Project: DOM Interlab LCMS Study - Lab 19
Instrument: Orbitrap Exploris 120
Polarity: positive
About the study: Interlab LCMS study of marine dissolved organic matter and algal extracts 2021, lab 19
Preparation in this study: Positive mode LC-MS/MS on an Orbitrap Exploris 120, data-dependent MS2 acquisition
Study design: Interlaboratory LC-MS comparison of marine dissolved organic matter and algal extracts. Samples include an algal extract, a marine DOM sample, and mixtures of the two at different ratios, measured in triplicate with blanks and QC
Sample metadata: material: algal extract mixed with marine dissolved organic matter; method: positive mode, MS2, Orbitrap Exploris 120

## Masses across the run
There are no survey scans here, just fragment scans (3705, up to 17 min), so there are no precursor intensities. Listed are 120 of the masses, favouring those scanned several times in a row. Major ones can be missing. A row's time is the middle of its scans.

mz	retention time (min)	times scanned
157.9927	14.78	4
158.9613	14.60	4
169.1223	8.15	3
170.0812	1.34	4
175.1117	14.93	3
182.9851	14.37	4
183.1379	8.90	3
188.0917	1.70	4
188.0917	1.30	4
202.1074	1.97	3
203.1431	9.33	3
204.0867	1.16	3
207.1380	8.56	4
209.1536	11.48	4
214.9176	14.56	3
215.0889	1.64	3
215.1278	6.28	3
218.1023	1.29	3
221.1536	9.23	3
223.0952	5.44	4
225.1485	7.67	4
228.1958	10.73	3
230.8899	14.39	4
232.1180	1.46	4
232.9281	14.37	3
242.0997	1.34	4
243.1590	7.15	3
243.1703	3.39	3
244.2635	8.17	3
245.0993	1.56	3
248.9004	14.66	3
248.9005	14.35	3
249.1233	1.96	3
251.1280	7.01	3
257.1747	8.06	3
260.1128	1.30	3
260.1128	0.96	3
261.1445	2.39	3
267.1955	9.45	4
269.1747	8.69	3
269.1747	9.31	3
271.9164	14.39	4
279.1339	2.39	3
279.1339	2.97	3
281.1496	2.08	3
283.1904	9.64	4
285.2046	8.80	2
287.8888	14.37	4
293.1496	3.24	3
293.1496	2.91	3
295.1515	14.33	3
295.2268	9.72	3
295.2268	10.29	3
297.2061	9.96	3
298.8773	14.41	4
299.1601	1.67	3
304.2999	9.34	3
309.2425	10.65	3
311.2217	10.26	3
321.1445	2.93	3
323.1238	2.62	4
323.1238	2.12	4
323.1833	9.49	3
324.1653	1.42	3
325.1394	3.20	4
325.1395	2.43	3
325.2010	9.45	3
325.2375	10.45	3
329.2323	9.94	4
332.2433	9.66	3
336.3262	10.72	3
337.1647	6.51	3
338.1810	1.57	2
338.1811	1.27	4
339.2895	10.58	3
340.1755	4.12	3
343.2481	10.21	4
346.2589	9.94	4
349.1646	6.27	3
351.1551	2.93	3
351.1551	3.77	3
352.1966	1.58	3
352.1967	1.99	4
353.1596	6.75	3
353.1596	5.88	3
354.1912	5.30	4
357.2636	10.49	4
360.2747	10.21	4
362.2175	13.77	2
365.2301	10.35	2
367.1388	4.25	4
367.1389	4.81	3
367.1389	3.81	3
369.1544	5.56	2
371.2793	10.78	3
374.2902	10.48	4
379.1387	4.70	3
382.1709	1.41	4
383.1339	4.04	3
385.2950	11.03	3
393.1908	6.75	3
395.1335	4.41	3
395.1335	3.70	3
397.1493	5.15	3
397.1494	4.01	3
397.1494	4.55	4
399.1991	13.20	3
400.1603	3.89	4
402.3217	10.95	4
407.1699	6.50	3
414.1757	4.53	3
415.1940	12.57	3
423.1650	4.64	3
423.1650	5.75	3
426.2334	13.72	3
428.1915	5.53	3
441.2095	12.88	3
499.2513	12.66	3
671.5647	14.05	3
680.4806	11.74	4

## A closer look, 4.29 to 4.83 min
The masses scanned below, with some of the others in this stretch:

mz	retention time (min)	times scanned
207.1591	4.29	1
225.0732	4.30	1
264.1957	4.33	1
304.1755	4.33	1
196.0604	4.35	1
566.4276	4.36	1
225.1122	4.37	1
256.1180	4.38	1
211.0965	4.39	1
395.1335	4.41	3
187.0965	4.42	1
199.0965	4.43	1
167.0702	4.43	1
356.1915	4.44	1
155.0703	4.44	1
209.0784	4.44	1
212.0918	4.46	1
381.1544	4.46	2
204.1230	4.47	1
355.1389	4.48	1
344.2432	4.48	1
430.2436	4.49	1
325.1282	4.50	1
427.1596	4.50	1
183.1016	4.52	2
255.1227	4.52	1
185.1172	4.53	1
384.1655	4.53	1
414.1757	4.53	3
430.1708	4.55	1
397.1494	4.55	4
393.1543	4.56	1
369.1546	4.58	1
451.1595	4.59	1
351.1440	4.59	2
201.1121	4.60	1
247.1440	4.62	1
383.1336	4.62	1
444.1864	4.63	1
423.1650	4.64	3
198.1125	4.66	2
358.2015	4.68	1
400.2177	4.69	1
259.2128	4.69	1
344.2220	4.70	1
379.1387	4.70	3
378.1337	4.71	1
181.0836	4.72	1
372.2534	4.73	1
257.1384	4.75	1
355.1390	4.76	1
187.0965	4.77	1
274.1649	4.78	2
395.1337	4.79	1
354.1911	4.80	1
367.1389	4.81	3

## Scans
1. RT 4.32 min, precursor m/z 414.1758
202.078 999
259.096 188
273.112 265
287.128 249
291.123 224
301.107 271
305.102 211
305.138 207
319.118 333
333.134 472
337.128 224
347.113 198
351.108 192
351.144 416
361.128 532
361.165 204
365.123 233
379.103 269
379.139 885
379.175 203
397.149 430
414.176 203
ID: Ion C19H28NO9+, likely [M+NH4]+ of C19H24O9; structure open.
Assigned peaks: 273.112 C16H17O4+; 287.128 C17H19O4+; 291.123 C16H19O5+; 301.107 C17H17O5+; 305.102 C16H17O6+; 305.138 C17H21O5+; 319.118 C17H19O6+; 333.134 C18H21O6+; 337.128 C17H21O7+ (C2H7NO2 lost); 347.113 C18H19O7+; 351.108 C17H19O8+; 351.144 C18H23O7+ (CH5NO2 lost); 361.128 C19H21O7+ (2 H2O + NH3 lost); 365.123 C18H21O8+; 379.139 C19H23O8+ (H2O + NH3 lost); 397.149 C19H25O9+ (NH3 lost); 414.176 C19H28NO9+ precursor

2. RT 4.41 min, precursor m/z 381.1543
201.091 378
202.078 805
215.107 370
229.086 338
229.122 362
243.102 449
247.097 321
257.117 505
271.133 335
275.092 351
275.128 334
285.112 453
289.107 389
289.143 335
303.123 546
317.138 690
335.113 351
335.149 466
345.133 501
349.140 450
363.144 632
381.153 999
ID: Ion C19H25O8+, likely [M+H]+ of C19H24O8; structure open.
Assigned peaks: 201.091 C13H13O2+; 215.107 C14H15O2+; 229.086 C14H13O3+; 229.122 C15H17O2+; 243.102 C15H15O3+; 247.097 C14H15O4+; 257.117 C16H17O3+; 271.133 C17H19O3+; 275.092 C15H15O5+; 275.128 C16H19O4+; 285.112 C17H17O4+; 289.107 C16H17O5+ (C3H8O3 lost); 289.143 C17H21O4+ (C2H4O4 lost); 303.123 C17H19O5+ (C2H6O3 lost); 317.138 C18H21O5+ (CH2O2 + H2O lost); 335.113 C17H19O7+ (C2H6O lost); 335.149 C18H23O6+ (CH2O2 lost); 345.133 C19H21O6+ (2 H2O lost); 363.144 C19H23O7+ (H2O lost); 381.153 C19H25O8+ precursor

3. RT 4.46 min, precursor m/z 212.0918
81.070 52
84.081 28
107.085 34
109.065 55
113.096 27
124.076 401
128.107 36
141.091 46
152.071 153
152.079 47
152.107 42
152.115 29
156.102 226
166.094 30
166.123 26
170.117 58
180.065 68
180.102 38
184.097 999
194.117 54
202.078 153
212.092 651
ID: Composition C10H14NO4+; not identified further.
Assigned peaks: 81.070 C6H9+; 109.065 C7H9O+; 124.076 C7H10NO+ (C3H4O3 lost); 141.091 C8H13O2+ (C2HNO2 lost); 152.071 C8H10NO2+ (C2H4O2 lost); 156.102 C8H14NO2+ (C2O2 lost); 180.065 C9H10NO3+ (CH4O lost); 184.097 C9H14NO3+ (CO lost); 212.092 C10H14NO4+ precursor

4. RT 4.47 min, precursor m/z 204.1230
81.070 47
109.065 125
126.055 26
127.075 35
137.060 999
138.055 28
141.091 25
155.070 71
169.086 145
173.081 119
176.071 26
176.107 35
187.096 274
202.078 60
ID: Composition C9H18NO4+; not identified further.
Assigned peaks: 81.070 C6H9+; 109.065 C7H9O+; 137.060 C8H9O2+; 155.070 C8H11O3+; 169.086 C9H13O3+ (H2O + NH3 lost); 173.081 C8H13O4+ (CH5N lost); 187.096 C9H15O4+ (NH3 lost)

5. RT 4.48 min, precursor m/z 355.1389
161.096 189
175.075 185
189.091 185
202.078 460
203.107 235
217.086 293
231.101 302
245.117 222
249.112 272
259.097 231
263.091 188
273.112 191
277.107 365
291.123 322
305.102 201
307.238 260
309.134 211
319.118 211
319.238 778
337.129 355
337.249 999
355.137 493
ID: Ion C17H23O8+, likely [M+H]+ of C17H22O8; structure open.
Assigned peaks: 161.096 C11H13O+; 175.075 C11H11O2+; 189.091 C12H13O2+; 203.107 C13H15O2+; 217.086 C13H13O3+; 231.101 C14H15O3+; 245.117 C15H17O3+; 249.112 C14H17O4+; 259.097 C15H15O4+; 263.091 C14H15O5+ (C3H8O3 lost); 273.112 C16H17O4+; 277.107 C15H17O5+ (C2H6O3 lost); 291.123 C16H19O5+ (CH2O2 + H2O lost); 305.102 C16H17O6+; 309.134 C16H21O6+ (CH2O2 lost); 319.118 C17H19O6+ (2 H2O lost); 337.129 C17H21O7+ (H2O lost); 355.137 C17H23O8+ precursor

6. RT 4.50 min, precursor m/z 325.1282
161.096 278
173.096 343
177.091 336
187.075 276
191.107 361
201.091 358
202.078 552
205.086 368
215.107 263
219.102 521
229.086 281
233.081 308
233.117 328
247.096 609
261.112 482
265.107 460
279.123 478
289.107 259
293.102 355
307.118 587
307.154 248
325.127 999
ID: Ion C16H21O7+, likely [M+H]+ of C16H20O7; structure open.
Assigned peaks: 161.096 C11H13O+; 173.096 C12H13O+; 177.091 C11H13O2+; 187.075 C12H11O2+; 191.107 C12H15O2+; 201.091 C13H13O2+; 205.086 C12H13O3+; 215.107 C14H15O2+; 219.102 C13H15O3+; 229.086 C14H13O3+; 233.081 C13H13O4+ (C3H8O3 lost); 233.117 C14H17O3+ (C2H4O4 lost); 247.096 C14H15O4+ (C2H6O3 lost); 261.112 C15H17O4+ (CH2O2 + H2O lost); 265.107 C14H17O5+ (C2H4O2 lost); 279.123 C15H19O5+ (CH2O2 lost); 289.107 C16H17O5+ (2 H2O lost); 293.102 C15H17O6+ (CH4O lost); 307.118 C16H19O6+ (H2O lost); 325.127 C16H21O7+ precursor

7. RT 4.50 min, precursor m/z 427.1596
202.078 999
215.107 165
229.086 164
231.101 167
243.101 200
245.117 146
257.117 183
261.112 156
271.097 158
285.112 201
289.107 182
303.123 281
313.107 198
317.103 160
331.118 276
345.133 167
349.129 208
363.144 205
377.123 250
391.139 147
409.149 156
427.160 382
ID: Composition C20H27O10+; not identified further.
Assigned peaks: 215.107 C14H15O2+; 229.086 C14H13O3+; 231.101 C14H15O3+; 243.101 C15H15O3+; 245.117 C15H17O3+; 257.117 C16H17O3+; 261.112 C15H17O4+; 285.112 C17H17O4+; 289.107 C16H17O5+; 303.123 C17H19O5+; 313.107 C18H17O5+; 317.103 C17H17O6+; 331.118 C18H19O6+; 345.133 C19H21O6+; 349.129 C18H21O7+ (C2H6O3 lost); 363.144 C19H23O7+ (CH2O2 + H2O lost); 377.123 C19H21O8+; 391.139 C20H23O8+ (2 H2O lost); 409.149 C20H25O9+ (H2O lost); 427.160 C20H27O10+ precursor

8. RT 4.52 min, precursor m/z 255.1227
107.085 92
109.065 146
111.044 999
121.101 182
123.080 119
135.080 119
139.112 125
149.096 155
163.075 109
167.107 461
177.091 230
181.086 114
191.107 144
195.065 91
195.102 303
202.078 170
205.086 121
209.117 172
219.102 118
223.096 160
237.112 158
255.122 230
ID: Ion C13H19O5+, likely [M+H]+ of C13H18O5; structure open.
Ranked candidates for C13H18O5 [M+H]+: CC(=O)C(CC(=O)O)C1=C(O)CC(C)(C)CC1=O 13%; other 87%
Assigned peaks: 107.085 C8H11+; 109.065 C7H9O+; 111.044 C6H7O2+; 135.080 C9H11O+; 139.112 C9H15O+; 149.096 C10H13O+; 163.075 C10H11O2+ (C3H8O3 lost); 167.107 C10H15O2+ (C3H4O3 lost); 177.091 C11H13O2+ (C2H6O3 lost); 181.086 C10H13O3+ (C3H6O2 lost); 191.107 C12H15O2+ (CH2O2 + H2O lost); 195.065 C10H11O4+ (C3H8O lost); 195.102 C11H15O3+ (C2H4O2 lost); 205.086 C12H13O3+; 209.117 C12H17O3+ (CH2O2 lost); 219.102 C13H15O3+ (2 H2O lost); 223.096 C12H15O4+ (CH4O lost); 237.112 C13H17O4+ (H2O lost); 255.122 C13H19O5+ precursor

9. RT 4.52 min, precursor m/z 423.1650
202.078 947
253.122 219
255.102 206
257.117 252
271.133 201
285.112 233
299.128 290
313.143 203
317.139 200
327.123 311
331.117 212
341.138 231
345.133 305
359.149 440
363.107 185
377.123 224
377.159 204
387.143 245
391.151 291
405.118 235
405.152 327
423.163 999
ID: Ion C21H27O9+, likely [M+H]+ of C21H26O9; structure open.
Assigned peaks: 253.122 C17H17O2+; 255.102 C16H15O3+; 257.117 C16H17O3+; 271.133 C17H19O3+; 285.112 C17H17O4+; 299.128 C18H19O4+; 313.143 C19H21O4+; 317.139 C18H21O5+; 327.123 C19H19O5+; 331.117 C18H19O6+ (C3H8O3 lost); 341.138 C20H21O5+; 345.133 C19H21O6+ (C2H6O3 lost); 359.149 C20H23O6+ (CH2O2 + H2O lost); 363.107 C18H19O8+ (C3H8O lost); 377.123 C19H21O8+ (C2H6O lost); 377.159 C20H25O7+ (CH2O2 lost); 387.143 C21H23O7+ (2 H2O lost); 423.163 C21H27O9+ precursor

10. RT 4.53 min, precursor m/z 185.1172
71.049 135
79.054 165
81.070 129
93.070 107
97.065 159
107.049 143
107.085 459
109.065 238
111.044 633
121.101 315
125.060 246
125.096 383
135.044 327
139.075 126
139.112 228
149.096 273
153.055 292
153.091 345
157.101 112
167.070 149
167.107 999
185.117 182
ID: Composition C10H17O3+; not identified further.
Assigned peaks: 71.049 C4H7O+; 79.054 C6H7+; 81.070 C6H9+; 93.070 C7H9+ (C3H8O3 lost); 97.065 C6H9O+ (C4H8O2 lost); 107.049 C7H7O+; 107.085 C8H11+ (C2H6O3 lost); 109.065 C7H9O+ (C3H8O2 lost); 111.044 C6H7O2+ (C4H10O lost); 125.060 C7H9O2+ (C3H8O lost); 125.096 C8H13O+ (C2H4O2 lost); 139.075 C8H11O2+ (C2H6O lost); 139.112 C9H15O+ (CH2O2 lost); 149.096 C10H13O+ (2 H2O lost); 153.091 C9H13O2+ (CH4O lost); 167.107 C10H15O2+ (H2O lost); 185.117 C10H17O3+ precursor

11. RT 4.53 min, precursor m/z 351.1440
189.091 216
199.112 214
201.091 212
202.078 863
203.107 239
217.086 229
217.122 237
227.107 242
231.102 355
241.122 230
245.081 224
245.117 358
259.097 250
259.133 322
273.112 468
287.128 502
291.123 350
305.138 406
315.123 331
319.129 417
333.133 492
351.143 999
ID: Composition C18H23O7+; not identified further.
Assigned peaks: 189.091 C12H13O2+; 199.112 C14H15O+; 201.091 C13H13O2+; 203.107 C13H15O2+; 217.086 C13H13O3+; 217.122 C14H17O2+; 227.107 C15H15O2+; 231.102 C14H15O3+; 241.122 C16H17O2+; 245.081 C14H13O4+; 245.117 C15H17O3+; 259.097 C15H15O4+ (C3H8O3 lost); 259.133 C16H19O3+ (C2H4O4 lost); 273.112 C16H17O4+ (C2H6O3 lost); 287.128 C17H19O4+ (CH2O2 + H2O lost); 291.123 C16H19O5+ (C2H4O2 lost); 305.138 C17H21O5+ (CH2O2 lost); 315.123 C18H19O5+ (2 H2O lost); 333.133 C18H21O6+ (H2O lost); 351.143 C18H23O7+ precursor

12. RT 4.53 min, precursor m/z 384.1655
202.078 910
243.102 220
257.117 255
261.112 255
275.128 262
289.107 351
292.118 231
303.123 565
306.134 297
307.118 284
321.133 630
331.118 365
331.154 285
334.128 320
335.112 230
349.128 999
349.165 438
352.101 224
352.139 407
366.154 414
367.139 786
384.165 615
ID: Composition C18H26NO8+; not identified further.
Assigned peaks: 243.102 C15H15O3+; 257.117 C16H17O3+; 261.112 C15H17O4+; 275.128 C16H19O4+; 289.107 C16H17O5+; 292.118 C15H18NO5+ (C3H8O3 lost); 303.123 C17H19O5+; 306.134 C16H20NO5+ (C2H6O3 lost); 307.118 C16H19O6+ (C2H7NO2 lost); 321.133 C17H21O6+ (CH5NO2 lost); 331.118 C18H19O6+ (2 H2O + NH3 lost); 334.128 C17H20NO6+; 335.112 C17H19O7+; 349.128 C18H21O7+ (H2O + NH3 lost); 352.139 C17H22NO7+ (CH4O lost); 366.154 C18H24NO7+ (H2O lost); 367.139 C18H23O8+ (NH3 lost); 384.165 C18H26NO8+ precursor

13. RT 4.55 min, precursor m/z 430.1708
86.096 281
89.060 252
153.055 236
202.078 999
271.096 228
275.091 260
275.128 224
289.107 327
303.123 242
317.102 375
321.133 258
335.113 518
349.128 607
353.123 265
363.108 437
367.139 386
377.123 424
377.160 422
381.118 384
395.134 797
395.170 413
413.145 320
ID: Composition C19H28NO10+; not identified further.
Assigned peaks: 89.060 C4H9O2+; 153.055 C8H9O3+; 271.096 C16H15O4+; 275.128 C16H19O4+; 289.107 C16H17O5+; 303.123 C17H19O5+; 317.102 C17H17O6+; 321.133 C17H21O6+; 335.113 C17H19O7+; 349.128 C18H21O7+; 353.123 C17H21O8+ (C2H7NO2 lost); 363.108 C18H19O8+; 367.139 C18H23O8+ (CH5NO2 lost); 377.123 C19H21O8+ (2 H2O + NH3 lost); 381.118 C18H21O9+; 395.134 C19H23O9+ (H2O + NH3 lost); 413.145 C19H25O10+ (NH3 lost)

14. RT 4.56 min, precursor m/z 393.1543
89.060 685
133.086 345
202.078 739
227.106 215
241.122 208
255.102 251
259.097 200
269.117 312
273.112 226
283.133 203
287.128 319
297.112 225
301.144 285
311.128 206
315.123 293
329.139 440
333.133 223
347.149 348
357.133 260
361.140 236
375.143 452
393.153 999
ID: Composition C20H25O8+; not identified further.
Assigned peaks: 89.060 C4H9O2+; 133.086 C6H13O3+; 227.106 C15H15O2+; 241.122 C16H17O2+; 255.102 C16H15O3+; 259.097 C15H15O4+; 269.117 C17H17O3+; 273.112 C16H17O4+; 283.133 C18H19O3+; 287.128 C17H19O4+; 297.112 C18H17O4+; 301.144 C18H21O4+ (C2H4O4 lost); 311.128 C19H19O4+; 315.123 C18H19O5+ (C2H6O3 lost); 329.139 C19H21O5+ (CH2O2 + H2O lost); 333.133 C18H21O6+ (C2H4O2 lost); 347.149 C19H23O6+ (CH2O2 lost); 357.133 C20H21O6+ (2 H2O lost); 375.143 C20H23O7+ (H2O lost); 393.153 C20H25O8+ precursor

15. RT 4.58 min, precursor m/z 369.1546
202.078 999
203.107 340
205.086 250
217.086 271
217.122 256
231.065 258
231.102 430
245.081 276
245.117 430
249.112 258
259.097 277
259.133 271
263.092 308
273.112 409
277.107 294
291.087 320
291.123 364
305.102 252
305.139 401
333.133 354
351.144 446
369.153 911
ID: Ion C18H25O8+, likely [M+H]+ of C18H24O8; structure open.
Assigned peaks: 203.107 C13H15O2+; 205.086 C12H13O3+; 217.086 C13H13O3+; 217.122 C14H17O2+; 231.102 C14H15O3+; 245.117 C15H17O3+; 249.112 C14H17O4+; 259.097 C15H15O4+; 259.133 C16H19O3+; 263.092 C14H15O5+; 273.112 C16H17O4+; 277.107 C15H17O5+ (C3H8O3 lost); 291.087 C15H15O6+; 291.123 C16H19O5+ (C2H6O3 lost); 305.102 C16H17O6+; 305.139 C17H21O5+ (CH2O2 + H2O lost); 333.133 C18H21O6+ (2 H2O lost); 351.144 C18H23O7+ (H2O lost); 369.153 C18H25O8+ precursor

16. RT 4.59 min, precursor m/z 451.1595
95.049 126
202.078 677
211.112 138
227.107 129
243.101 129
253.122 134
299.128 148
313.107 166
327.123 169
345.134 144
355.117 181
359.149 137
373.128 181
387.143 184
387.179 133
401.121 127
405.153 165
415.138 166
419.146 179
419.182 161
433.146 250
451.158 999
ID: Composition C22H27O10+; not identified further.
Assigned peaks: 95.049 C6H7O+; 211.112 C15H15O+; 227.107 C15H15O2+; 243.101 C15H15O3+; 253.122 C17H17O2+; 299.128 C18H19O4+; 313.107 C18H17O5+; 327.123 C19H19O5+; 345.134 C19H21O6+; 355.117 C20H19O6+; 359.149 C20H23O6+ (C2H4O4 lost); 373.128 C20H21O7+ (C2H6O3 lost); 387.143 C21H23O7+ (CH2O2 + H2O lost); 405.153 C21H25O8+ (CH2O2 lost); 415.138 C22H23O8+ (2 H2O lost); 451.158 C22H27O10+ precursor

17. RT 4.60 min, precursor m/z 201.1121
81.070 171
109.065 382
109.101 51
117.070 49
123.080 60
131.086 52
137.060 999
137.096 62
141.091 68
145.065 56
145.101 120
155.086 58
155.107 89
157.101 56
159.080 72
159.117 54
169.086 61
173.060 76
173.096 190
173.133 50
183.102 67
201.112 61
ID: Composition C10H17O4+; not identified further. Another ion of the same compound would help confirm this.
Assigned peaks: 81.070 C6H9+; 109.065 C7H9O+ (C3H8O3 lost); 109.101 C8H13+ (C2H4O4 lost); 117.070 C9H9+; 137.060 C8H9O2+; 137.096 C9H13O+ (CH2O2 + H2O lost); 141.091 C8H13O2+ (C2H4O2 lost); 155.107 C9H15O2+ (CH2O2 lost); 169.086 C9H13O3+ (CH4O lost); 183.102 C10H15O3+ (H2O lost); 201.112 C10H17O4+ precursor

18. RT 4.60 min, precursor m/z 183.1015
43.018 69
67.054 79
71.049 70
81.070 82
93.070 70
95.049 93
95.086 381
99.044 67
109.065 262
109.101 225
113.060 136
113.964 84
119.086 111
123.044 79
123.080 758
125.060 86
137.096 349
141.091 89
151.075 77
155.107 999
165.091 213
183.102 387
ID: Composition C10H15O3+; not identified further.
Assigned peaks: 43.018 C2H3O+; 67.054 C5H7+; 71.049 C4H7O+; 81.070 C6H9+; 93.070 C7H9+ (C3H6O3 lost); 95.049 C6H7O+ (C4H8O2 lost); 95.086 C7H11+ (C3H4O3 lost); 99.044 C5H7O2+ (C5H8O lost); 109.065 C7H9O+ (C3H6O2 lost); 109.101 C8H13+ (C2H2O3 lost); 113.060 C6H9O2+ (C4H6O lost); 119.086 C9H11+ (CH2O2 + H2O lost); 123.044 C7H7O2+ (C3H8O lost); 125.060 C7H9O2+ (C3H6O lost); 137.096 C9H13O+ (CH2O2 lost); 141.091 C8H13O2+ (C2H2O lost); 151.075 C9H11O2+ (CH4O lost); 155.107 C9H15O2+ (CO lost); 165.091 C10H13O2+ (H2O lost); 183.102 C10H15O3+ precursor

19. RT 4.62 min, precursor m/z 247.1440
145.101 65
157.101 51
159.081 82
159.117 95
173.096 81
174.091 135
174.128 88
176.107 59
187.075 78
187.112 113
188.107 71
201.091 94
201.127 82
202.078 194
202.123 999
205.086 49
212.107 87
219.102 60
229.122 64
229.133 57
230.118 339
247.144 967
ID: Composition C14H19N2O2+; not identified further.
Assigned peaks: 145.101 C11H13+; 157.101 C12H13+ (C2H6N2O2 lost); 159.081 C11H11O+ (C3H8N2O lost); 159.117 C12H15+ (C2H4N2O2 lost); 173.096 C12H13O+ (C2H6N2O lost); 174.091 C11H12NO+ (C3H7NO lost); 174.128 C12H16N+ (C2H3NO2 lost); 176.107 C11H14NO+ (C3H5NO lost); 187.075 C12H11O2+ (C2H8N2 lost); 187.112 C13H15O+ (CH4N2O lost); 188.107 C12H14NO+ (C2H5NO lost); 201.091 C13H13O2+ (CH6N2 lost); 202.123 C13H16NO+ (CH3NO lost); 212.107 C14H14NO+ (H2O + NH3 lost); 229.133 C14H17N2O+ (H2O lost); 230.118 C14H16NO2+ (NH3 lost); 247.144 C14H19N2O2+ precursor

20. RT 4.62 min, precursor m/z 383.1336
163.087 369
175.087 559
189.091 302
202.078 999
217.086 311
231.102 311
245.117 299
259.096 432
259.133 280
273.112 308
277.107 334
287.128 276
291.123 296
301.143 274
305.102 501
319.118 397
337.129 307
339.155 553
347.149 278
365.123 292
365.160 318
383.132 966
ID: Best ion formula, uncertain: C18H23O9+.
Assigned peaks: 189.091 C12H13O2+; 217.086 C13H13O3+; 231.102 C14H15O3+; 245.117 C15H17O3+; 259.096 C15H15O4+; 259.133 C16H19O3+; 273.112 C16H17O4+; 277.107 C15H17O5+; 287.128 C17H19O4+ (CH4O5 lost); 291.123 C16H19O5+ (C2H4O4 lost); 305.102 C16H17O6+ (C2H6O3 lost); 319.118 C17H19O6+ (CH2O2 + H2O lost); 337.129 C17H21O7+ (CH2O2 lost); 365.123 C18H21O8+ (H2O lost); 383.132 C18H23O9+ precursor

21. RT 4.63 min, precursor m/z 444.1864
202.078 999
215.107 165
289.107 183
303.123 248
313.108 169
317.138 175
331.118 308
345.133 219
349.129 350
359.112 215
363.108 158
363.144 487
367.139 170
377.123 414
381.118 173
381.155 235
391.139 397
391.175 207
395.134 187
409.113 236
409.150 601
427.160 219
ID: Composition C20H30NO10+; not identified further.
Assigned peaks: 215.107 C14H15O2+; 303.123 C17H19O5+; 313.108 C18H17O5+; 317.138 C18H21O5+; 331.118 C18H19O6+; 345.133 C19H21O6+; 349.129 C18H21O7+; 359.112 C19H19O7+; 363.108 C18H19O8+; 363.144 C19H23O7+; 367.139 C18H23O8+ (C2H7NO2 lost); 377.123 C19H21O8+; 381.118 C18H21O9+; 381.155 C19H25O8+ (CH5NO2 lost); 391.139 C20H23O8+ (2 H2O + NH3 lost); 395.134 C19H23O9+; 409.150 C20H25O9+ (H2O + NH3 lost); 427.160 C20H27O10+ (NH3 lost)

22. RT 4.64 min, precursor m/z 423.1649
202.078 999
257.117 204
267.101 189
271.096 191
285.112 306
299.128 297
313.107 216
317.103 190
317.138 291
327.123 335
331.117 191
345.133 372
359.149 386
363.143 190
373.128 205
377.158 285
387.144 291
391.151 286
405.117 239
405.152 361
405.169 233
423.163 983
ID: Best formula C21H26O9 as [M+H]+; not identified further.
Assigned peaks: 257.117 C16H17O3+; 271.096 C16H15O4+; 285.112 C17H17O4+; 299.128 C18H19O4+; 313.107 C18H17O5+; 317.103 C17H17O6+; 317.138 C18H21O5+; 327.123 C19H19O5+; 331.117 C18H19O6+ (C3H8O3 lost); 345.133 C19H21O6+ (C2H6O3 lost); 359.149 C20H23O6+ (CH2O2 + H2O lost); 363.143 C19H23O7+ (C2H4O2 lost); 373.128 C20H21O7+; 377.158 C20H25O7+ (CH2O2 lost); 387.144 C21H23O7+ (2 H2O lost); 423.163 C21H27O9+ precursor

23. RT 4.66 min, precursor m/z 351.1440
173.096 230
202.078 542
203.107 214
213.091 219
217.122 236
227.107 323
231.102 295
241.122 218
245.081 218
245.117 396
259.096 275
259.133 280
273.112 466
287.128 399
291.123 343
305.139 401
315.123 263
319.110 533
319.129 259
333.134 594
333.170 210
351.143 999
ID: Ion C18H23O7+, likely [M+H]+ of C18H22O7; structure open.
Assigned peaks: 173.096 C12H13O+; 203.107 C13H15O2+; 213.091 C14H13O2+; 217.122 C14H17O2+; 227.107 C15H15O2+; 231.102 C14H15O3+; 241.122 C16H17O2+; 245.081 C14H13O4+; 245.117 C15H17O3+; 259.096 C15H15O4+ (C3H8O3 lost); 259.133 C16H19O3+ (C2H4O4 lost); 273.112 C16H17O4+ (C2H6O3 lost); 287.128 C17H19O4+ (CH2O2 + H2O lost); 291.123 C16H19O5+ (C2H4O2 lost); 305.139 C17H21O5+ (CH2O2 lost); 315.123 C18H19O5+ (2 H2O lost); 333.134 C18H21O6+ (H2O lost); 351.143 C18H23O7+ precursor

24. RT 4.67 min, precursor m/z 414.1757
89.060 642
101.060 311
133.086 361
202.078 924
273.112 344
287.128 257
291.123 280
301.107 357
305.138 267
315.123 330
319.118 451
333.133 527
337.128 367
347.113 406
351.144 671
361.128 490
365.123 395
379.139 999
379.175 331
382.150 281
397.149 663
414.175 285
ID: Composition C19H28NO9+; not identified further.
Assigned peaks: 89.060 C4H9O2+; 101.060 C5H9O2+; 133.086 C6H13O3+; 273.112 C16H17O4+; 287.128 C17H19O4+; 291.123 C16H19O5+; 301.107 C17H17O5+; 305.138 C17H21O5+; 315.123 C18H19O5+; 319.118 C17H19O6+; 333.133 C18H21O6+; 337.128 C17H21O7+ (C2H7NO2 lost); 347.113 C18H19O7+; 351.144 C18H23O7+ (CH5NO2 lost); 361.128 C19H21O7+ (2 H2O + NH3 lost); 365.123 C18H21O8+; 379.139 C19H23O8+ (H2O + NH3 lost); 382.150 C18H24NO8+ (CH4O lost); 397.149 C19H25O9+ (NH3 lost); 414.175 C19H28NO9+ precursor

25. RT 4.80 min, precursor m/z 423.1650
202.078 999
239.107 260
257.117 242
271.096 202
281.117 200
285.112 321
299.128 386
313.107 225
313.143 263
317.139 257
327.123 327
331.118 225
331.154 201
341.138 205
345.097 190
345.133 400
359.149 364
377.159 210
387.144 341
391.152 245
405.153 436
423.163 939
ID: Ion C21H27O9+, likely [M+H]+ of C21H26O9; structure open.
Assigned peaks: 239.107 C16H15O2+; 257.117 C16H17O3+; 271.096 C16H15O4+; 281.117 C18H17O3+; 285.112 C17H17O4+; 299.128 C18H19O4+; 313.107 C18H17O5+; 313.143 C19H21O4+; 317.139 C18H21O5+; 327.123 C19H19O5+; 331.118 C18H19O6+ (C3H8O3 lost); 331.154 C19H23O5+ (C2H4O4 lost); 341.138 C20H21O5+; 345.097 C18H17O7+; 345.133 C19H21O6+ (C2H6O3 lost); 359.149 C20H23O6+ (CH2O2 + H2O lost); 377.159 C20H25O7+ (CH2O2 lost); 387.144 C21H23O7+ (2 H2O lost); 405.153 C21H25O8+ (H2O lost); 423.163 C21H27O9+ precursor

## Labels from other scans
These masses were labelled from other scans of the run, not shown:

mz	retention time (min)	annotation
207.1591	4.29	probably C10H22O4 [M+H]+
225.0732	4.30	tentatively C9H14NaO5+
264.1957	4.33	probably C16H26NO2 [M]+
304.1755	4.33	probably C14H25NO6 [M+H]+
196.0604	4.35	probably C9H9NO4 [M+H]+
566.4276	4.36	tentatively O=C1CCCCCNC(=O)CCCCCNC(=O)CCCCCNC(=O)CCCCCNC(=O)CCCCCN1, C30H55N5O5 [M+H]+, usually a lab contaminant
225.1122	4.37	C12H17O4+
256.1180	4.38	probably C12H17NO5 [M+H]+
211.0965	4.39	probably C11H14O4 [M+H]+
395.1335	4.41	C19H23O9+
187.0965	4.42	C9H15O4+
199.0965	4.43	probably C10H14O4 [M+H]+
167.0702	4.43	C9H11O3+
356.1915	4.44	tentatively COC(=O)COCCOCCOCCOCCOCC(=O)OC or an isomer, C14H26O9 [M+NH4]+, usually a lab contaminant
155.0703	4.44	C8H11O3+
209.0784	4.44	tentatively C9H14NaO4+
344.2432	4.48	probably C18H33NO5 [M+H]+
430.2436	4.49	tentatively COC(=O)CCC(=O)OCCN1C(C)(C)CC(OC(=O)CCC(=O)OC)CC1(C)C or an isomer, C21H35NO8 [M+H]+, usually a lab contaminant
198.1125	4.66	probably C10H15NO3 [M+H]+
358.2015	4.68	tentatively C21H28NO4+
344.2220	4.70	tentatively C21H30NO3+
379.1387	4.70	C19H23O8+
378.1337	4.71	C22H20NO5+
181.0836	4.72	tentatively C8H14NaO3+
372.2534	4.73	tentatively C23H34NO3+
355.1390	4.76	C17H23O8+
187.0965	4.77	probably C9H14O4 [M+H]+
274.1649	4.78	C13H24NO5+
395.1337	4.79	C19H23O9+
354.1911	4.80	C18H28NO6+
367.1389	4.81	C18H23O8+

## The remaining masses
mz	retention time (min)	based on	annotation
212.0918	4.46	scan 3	C10H14NO4+
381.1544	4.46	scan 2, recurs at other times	probably C19H24O8 [M+H]+ (perhaps background, or a peak's tail)
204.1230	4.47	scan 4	C9H18NO4+
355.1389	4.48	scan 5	probably C17H22O8 [M+H]+
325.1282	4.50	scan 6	probably C16H20O7 [M+H]+
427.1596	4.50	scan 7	C20H27O10+
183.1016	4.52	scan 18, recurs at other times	C10H15O3+ (perhaps background, or a peak's tail)
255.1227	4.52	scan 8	probably C13H18O5 [M+H]+
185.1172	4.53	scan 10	C10H17O3+
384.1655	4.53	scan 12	C18H26NO8+
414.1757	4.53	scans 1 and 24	probably C19H24O9 [M+NH4]+
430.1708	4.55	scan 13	C19H28NO10+
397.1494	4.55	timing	probably [M+H]+ of the molecule that gives 414.1757 (C19H24O9)
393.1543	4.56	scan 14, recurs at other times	C20H25O8+ (perhaps background, or a peak's tail)
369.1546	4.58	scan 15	probably C18H24O8 [M+H]+
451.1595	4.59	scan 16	C22H27O10+
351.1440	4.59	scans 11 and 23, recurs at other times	probably C18H22O7 [M+H]+ (perhaps background, or a peak's tail)
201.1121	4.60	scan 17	probably C10H17O4+
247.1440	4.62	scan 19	C14H19N2O2+
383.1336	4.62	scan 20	tentatively C18H23O9+
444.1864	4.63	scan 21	C20H30NO10+
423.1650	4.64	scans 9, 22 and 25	probably C21H26O9 [M+H]+
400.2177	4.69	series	probably an ethoxylated polymer, in a series with steps of C2H4O
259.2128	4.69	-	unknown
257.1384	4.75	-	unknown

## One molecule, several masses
- At 4.53 min, 2 masses probably come from one molecule, C19H24O9: 414.1757 [M+NH4]+ and 397.1494 [M+H]+.